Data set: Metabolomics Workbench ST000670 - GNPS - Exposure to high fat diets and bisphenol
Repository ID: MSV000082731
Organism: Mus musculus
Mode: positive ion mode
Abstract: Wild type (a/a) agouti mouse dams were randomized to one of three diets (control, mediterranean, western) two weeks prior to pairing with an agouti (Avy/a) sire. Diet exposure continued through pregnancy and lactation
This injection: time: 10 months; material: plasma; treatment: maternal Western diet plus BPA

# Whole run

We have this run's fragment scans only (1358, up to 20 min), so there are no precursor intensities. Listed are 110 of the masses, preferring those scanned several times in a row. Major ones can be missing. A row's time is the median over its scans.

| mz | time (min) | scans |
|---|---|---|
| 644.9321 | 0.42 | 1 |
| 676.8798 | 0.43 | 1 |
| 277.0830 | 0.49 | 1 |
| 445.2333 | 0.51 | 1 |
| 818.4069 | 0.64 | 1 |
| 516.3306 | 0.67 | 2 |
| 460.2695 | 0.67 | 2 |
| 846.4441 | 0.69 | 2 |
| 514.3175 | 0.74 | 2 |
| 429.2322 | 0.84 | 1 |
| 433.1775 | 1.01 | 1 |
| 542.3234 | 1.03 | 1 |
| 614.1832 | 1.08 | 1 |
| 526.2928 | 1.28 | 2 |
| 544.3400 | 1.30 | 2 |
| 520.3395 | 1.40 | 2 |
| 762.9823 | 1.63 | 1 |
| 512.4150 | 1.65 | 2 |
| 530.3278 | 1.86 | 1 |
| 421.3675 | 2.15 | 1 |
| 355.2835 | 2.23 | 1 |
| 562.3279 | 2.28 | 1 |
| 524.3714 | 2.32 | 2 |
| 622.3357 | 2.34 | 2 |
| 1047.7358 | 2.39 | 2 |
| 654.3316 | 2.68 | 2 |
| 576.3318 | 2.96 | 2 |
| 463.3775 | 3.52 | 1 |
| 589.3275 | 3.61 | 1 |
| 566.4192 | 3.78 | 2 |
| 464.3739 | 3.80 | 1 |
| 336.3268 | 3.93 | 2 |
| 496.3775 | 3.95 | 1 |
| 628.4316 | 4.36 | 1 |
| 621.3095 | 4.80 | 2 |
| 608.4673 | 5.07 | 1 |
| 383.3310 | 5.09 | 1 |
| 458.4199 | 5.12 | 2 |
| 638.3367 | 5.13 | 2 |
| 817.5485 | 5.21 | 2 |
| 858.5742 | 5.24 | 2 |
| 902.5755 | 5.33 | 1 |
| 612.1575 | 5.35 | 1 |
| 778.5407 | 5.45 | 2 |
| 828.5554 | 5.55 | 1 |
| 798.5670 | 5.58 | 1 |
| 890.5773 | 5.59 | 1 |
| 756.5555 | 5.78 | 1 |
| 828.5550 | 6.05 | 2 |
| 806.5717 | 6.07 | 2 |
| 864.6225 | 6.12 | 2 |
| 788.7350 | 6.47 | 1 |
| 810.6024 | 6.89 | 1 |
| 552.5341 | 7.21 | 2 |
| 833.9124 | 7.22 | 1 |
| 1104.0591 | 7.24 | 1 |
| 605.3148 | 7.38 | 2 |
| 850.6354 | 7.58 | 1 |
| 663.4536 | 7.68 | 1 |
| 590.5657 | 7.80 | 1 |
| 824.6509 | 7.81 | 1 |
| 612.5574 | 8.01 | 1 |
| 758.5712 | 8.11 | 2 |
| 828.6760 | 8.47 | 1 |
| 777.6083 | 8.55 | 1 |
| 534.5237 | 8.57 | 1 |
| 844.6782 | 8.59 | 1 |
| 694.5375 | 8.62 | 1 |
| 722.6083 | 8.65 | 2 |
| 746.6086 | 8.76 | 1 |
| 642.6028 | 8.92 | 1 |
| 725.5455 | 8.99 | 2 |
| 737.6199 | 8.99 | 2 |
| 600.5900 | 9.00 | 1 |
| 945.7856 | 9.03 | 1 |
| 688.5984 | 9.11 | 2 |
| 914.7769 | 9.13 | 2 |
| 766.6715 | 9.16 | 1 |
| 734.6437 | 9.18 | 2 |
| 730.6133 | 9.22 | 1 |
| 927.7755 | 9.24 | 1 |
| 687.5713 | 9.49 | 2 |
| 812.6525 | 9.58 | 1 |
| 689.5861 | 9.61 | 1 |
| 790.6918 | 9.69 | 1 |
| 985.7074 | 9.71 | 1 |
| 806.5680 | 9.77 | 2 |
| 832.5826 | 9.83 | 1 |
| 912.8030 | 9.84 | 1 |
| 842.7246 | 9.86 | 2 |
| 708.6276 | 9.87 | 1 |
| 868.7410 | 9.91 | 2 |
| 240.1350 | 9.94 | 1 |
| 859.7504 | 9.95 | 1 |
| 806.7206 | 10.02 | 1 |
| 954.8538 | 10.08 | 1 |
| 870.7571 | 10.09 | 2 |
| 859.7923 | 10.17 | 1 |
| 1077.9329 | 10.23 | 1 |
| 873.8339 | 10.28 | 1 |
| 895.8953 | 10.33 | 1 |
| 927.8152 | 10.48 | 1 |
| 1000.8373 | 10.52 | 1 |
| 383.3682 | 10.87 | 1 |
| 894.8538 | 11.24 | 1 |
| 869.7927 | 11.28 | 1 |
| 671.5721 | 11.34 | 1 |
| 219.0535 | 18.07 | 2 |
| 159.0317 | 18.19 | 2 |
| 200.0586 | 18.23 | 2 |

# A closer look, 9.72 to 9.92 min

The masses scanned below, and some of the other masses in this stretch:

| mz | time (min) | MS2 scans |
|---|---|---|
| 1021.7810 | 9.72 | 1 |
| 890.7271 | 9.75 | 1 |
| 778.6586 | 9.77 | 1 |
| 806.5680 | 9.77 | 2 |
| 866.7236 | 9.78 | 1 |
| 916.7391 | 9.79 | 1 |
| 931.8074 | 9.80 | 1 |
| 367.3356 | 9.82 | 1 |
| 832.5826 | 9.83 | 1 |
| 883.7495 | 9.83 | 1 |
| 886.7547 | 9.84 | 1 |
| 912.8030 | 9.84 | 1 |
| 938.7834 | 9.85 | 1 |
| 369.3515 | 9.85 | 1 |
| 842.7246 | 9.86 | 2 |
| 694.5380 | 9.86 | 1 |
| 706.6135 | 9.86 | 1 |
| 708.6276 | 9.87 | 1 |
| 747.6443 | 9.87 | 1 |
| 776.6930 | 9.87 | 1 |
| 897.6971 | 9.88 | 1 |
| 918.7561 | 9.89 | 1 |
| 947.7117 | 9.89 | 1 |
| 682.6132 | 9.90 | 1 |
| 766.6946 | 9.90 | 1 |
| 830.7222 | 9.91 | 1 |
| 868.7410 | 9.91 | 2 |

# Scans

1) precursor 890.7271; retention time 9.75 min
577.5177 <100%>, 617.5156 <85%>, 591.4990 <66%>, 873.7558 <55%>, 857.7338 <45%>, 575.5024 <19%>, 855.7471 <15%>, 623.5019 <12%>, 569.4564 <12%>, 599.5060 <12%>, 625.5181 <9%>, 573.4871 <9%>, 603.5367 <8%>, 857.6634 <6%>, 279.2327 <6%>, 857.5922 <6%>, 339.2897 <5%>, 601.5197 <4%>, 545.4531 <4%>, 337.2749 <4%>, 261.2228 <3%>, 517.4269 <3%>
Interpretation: Best ion formula, uncertain: C57H96NO6+.

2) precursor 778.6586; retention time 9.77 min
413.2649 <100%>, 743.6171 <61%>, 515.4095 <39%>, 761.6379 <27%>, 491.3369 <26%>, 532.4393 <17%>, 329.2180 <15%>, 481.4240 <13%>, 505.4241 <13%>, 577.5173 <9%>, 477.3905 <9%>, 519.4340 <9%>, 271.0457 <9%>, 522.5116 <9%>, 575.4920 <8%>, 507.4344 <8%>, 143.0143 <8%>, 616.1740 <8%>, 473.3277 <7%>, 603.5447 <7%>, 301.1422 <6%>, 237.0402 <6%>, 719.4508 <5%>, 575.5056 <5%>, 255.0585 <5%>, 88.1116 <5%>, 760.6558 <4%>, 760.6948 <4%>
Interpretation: Mass differences fit H2O + NH3 to 743.6171. Best ion formula, uncertain: C47H88NO7+. The call may need more than this one scan.

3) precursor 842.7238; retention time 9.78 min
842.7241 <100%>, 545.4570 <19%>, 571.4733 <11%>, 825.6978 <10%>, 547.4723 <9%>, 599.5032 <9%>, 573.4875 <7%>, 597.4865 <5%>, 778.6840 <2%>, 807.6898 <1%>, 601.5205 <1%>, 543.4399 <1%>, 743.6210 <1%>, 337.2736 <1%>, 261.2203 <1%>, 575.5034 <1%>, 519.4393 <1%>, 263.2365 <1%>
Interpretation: Level 3: TG 50:5 | C53H92O6 | [M+NH4]+.

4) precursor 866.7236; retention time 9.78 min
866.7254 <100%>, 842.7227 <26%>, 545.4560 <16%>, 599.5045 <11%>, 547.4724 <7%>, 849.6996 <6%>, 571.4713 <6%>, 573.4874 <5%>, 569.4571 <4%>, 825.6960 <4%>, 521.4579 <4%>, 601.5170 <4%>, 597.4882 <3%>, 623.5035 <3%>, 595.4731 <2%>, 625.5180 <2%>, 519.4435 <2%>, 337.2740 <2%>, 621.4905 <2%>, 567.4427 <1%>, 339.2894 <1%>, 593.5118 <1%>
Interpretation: Mass differences fit NH3 to 849.6996. The ion is C55H96NO6+. Confidence 0.99. Likely class: Glycerolipids.

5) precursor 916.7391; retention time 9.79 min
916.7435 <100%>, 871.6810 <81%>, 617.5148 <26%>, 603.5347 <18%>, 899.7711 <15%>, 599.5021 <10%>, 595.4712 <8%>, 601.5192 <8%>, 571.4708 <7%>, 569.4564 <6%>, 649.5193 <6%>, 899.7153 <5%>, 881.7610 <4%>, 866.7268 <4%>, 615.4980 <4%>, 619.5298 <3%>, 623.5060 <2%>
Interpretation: Likely formula C59H94O6 ([M+NH4]+, ion C59H98NO6+). Confidence 0.94. Likely class: Glycerolipids.

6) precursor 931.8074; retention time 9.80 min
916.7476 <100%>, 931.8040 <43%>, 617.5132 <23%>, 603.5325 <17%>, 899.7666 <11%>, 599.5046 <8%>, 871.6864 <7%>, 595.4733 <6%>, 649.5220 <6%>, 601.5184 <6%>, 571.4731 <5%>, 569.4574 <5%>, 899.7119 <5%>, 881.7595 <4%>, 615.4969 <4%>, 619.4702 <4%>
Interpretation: Best ion formula, uncertain: C57H107N2O7+. Another ion of the same compound would help confirm this.

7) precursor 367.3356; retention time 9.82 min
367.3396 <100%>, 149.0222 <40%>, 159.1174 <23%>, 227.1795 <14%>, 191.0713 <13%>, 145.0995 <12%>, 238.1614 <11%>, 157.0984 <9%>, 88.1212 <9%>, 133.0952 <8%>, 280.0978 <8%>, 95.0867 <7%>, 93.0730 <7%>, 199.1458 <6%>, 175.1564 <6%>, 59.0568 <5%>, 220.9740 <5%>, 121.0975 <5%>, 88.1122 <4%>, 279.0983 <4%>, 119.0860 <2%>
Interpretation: The ion is C27H43+. A better scan would help confirm this.

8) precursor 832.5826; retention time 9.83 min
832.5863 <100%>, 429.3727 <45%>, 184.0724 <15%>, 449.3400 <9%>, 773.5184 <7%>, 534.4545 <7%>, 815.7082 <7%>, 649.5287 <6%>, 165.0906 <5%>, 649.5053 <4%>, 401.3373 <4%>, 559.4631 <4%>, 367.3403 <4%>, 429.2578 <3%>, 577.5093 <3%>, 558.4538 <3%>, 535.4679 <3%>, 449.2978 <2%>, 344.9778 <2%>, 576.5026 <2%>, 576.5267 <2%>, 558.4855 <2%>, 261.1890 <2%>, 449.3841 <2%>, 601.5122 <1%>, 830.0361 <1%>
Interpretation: Best ion formula, uncertain: C46H84NNaO8P+. A better scan would help confirm this. Confidence 0.69.

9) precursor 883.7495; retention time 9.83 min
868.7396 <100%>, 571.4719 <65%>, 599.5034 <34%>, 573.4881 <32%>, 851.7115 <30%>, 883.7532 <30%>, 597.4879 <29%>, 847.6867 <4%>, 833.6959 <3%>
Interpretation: The ion is C55H99N2O6+. Another ion of the same compound would help confirm this. Confidence 0.93.

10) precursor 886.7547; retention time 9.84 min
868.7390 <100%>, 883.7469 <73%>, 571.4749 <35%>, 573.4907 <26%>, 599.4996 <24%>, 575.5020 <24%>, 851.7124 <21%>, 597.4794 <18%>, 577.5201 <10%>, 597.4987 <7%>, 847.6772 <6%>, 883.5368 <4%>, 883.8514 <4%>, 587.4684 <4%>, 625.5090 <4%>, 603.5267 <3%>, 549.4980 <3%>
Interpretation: The ion is C55H100NO7+. Confidence 0.99. Likely class: Glycerolipids.

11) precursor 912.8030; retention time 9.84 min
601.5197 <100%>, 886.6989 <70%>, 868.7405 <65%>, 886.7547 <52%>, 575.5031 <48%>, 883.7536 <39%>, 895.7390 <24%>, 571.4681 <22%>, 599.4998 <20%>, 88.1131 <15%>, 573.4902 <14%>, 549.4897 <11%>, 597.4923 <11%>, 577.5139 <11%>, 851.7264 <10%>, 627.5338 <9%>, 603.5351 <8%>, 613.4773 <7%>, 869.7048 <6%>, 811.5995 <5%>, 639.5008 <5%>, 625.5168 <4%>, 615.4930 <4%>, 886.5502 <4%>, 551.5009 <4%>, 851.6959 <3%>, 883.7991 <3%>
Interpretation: The ion is C58H106NO6+. Confidence 0.98. Likely class: Glycerolipids.

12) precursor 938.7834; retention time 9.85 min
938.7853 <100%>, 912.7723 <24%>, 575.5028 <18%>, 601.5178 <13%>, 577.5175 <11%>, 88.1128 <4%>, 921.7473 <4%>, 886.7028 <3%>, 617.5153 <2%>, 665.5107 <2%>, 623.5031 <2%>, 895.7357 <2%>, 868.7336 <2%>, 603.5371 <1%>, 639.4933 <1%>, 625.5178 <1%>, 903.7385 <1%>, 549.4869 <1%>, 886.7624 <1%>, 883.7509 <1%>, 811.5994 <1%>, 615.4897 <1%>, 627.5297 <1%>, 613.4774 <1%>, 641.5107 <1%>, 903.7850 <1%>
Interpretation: Best ion formula, uncertain: C57H105NNaO7+. Another ion of the same compound would help confirm this. Confidence 0.50.

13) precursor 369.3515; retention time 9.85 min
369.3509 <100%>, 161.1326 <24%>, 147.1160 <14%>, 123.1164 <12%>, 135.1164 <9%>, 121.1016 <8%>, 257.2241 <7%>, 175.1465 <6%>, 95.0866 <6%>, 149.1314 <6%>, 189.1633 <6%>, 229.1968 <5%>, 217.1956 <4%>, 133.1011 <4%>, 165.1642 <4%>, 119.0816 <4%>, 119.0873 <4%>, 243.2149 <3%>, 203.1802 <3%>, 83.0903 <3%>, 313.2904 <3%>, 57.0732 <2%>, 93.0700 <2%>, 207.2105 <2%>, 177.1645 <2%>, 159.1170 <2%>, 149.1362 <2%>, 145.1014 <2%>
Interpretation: The ion is C27H45+. Confidence 0.99. Likely class: Steroids and steroid derivatives. Possibly formed in the source.

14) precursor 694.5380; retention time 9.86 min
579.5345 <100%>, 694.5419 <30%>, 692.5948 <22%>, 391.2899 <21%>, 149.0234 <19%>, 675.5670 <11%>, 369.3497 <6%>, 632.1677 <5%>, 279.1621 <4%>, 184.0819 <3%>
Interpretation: The ion is C37H77NO8P+. A better scan would help confirm this.

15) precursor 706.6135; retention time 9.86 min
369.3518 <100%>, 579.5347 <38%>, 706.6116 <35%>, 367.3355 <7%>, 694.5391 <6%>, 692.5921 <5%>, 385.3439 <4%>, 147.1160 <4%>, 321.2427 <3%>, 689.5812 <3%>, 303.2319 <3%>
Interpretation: The ion is C47H80NO3+. Confidence 0.99. Likely class: Steroids and steroid derivatives.

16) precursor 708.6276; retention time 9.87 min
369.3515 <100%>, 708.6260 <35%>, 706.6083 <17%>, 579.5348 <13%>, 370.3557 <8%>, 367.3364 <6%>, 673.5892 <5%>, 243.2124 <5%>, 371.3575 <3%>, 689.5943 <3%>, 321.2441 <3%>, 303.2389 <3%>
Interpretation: Likely formula C47H78O3 ([M+NH4]+, ion C47H82NO3+). Confidence 0.88. Likely class: Steroids and steroid derivatives.

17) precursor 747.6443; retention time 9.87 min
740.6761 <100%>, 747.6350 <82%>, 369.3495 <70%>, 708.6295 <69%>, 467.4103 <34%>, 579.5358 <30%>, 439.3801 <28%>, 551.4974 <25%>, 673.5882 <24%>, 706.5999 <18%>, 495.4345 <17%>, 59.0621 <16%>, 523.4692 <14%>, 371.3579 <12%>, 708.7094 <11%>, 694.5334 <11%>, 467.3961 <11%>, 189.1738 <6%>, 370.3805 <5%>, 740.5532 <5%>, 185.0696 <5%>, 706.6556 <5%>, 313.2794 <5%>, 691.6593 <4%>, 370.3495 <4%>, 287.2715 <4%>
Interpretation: Best ion formula, uncertain: C49H83N2O3+. Another ion of the same compound would help confirm this. Confidence 0.77.

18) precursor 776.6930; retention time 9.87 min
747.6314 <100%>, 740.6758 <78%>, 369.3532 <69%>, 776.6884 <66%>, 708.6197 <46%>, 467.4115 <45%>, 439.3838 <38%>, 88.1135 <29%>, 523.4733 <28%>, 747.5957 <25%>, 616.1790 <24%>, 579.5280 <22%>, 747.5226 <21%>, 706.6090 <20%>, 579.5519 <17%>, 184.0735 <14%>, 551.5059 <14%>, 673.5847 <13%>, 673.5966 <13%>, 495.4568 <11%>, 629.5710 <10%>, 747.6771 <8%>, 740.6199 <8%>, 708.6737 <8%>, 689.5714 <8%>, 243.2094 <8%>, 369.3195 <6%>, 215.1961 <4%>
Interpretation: Mass differences fit 2 H2O to 740.6758. Fragments with one fitting formula: 88.1135 C5H14N+.

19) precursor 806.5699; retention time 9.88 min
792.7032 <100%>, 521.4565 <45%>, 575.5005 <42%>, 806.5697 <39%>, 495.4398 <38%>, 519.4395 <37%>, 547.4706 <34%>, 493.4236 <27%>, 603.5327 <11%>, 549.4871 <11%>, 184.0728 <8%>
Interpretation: Best ion formula, uncertain: C46H81NO8P+. Confidence 0.64.

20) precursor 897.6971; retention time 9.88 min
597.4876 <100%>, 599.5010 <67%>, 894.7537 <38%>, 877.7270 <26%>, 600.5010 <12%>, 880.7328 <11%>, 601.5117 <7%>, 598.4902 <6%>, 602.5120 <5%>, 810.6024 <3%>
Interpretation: Best ion formula, uncertain: C57H94NaO6+. Confidence 0.59. Likely class: Glycerolipids.

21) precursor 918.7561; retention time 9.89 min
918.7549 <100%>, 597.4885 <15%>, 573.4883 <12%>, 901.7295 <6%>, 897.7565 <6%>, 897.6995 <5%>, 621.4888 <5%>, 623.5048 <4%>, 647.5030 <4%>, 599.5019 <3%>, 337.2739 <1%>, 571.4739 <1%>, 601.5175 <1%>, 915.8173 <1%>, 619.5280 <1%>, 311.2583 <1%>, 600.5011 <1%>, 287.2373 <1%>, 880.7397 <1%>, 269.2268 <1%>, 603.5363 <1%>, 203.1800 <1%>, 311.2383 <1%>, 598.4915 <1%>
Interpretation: [M+NH4]+ of TG 56:9, C59H96O6 (rule-based lipid annotation). Only the total of carbons and double bonds is known.

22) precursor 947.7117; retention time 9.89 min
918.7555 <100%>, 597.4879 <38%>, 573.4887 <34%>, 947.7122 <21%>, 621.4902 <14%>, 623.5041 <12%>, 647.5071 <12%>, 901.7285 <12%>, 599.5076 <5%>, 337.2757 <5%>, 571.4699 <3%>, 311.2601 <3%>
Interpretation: Best ion formula, uncertain: C61H96NaO6+. A better scan would help confirm this.

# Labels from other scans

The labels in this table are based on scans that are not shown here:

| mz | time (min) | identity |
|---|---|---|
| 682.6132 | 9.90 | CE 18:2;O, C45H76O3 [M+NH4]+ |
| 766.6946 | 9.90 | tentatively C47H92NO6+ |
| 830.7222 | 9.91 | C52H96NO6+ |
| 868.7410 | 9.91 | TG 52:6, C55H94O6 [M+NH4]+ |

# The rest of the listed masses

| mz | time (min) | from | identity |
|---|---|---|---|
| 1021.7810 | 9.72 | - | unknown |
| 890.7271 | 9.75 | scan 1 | tentatively C57H96NO6+ |
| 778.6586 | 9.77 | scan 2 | tentatively C47H88NO7+ |
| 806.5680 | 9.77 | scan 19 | tentatively C46H81NO8P+ |
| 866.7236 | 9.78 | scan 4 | C55H96NO6+ |
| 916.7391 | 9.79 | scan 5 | probably C59H94O6 [M+NH4]+ |
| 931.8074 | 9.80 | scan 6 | tentatively C57H107N2O7+ |
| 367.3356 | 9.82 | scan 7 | probably C27H43+ |
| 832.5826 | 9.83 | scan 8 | tentatively C46H84NNaO8P+ |
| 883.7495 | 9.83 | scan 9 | probably C55H99N2O6+ |
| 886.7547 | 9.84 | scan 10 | C55H100NO7+ |
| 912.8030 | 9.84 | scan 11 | C58H106NO6+ |
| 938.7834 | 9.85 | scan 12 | tentatively C57H105NNaO7+ |
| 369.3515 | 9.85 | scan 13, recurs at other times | C27H45+ (perhaps background, or a peak's tail) |
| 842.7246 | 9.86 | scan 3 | TG 50:5, C53H92O6 [M+NH4]+ |
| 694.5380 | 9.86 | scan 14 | probably C37H77NO8P+ |
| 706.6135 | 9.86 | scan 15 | C47H80NO3+ |
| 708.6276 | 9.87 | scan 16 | probably C47H78O3 [M+NH4]+ |
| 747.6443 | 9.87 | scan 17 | tentatively C49H83N2O3+ |
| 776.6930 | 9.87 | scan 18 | unknown |
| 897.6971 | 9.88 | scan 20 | tentatively C57H94NaO6+ |
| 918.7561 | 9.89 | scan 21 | TG 56:9, C59H96O6 [M+NH4]+ |
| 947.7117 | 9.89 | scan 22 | tentatively C61H96NaO6+ |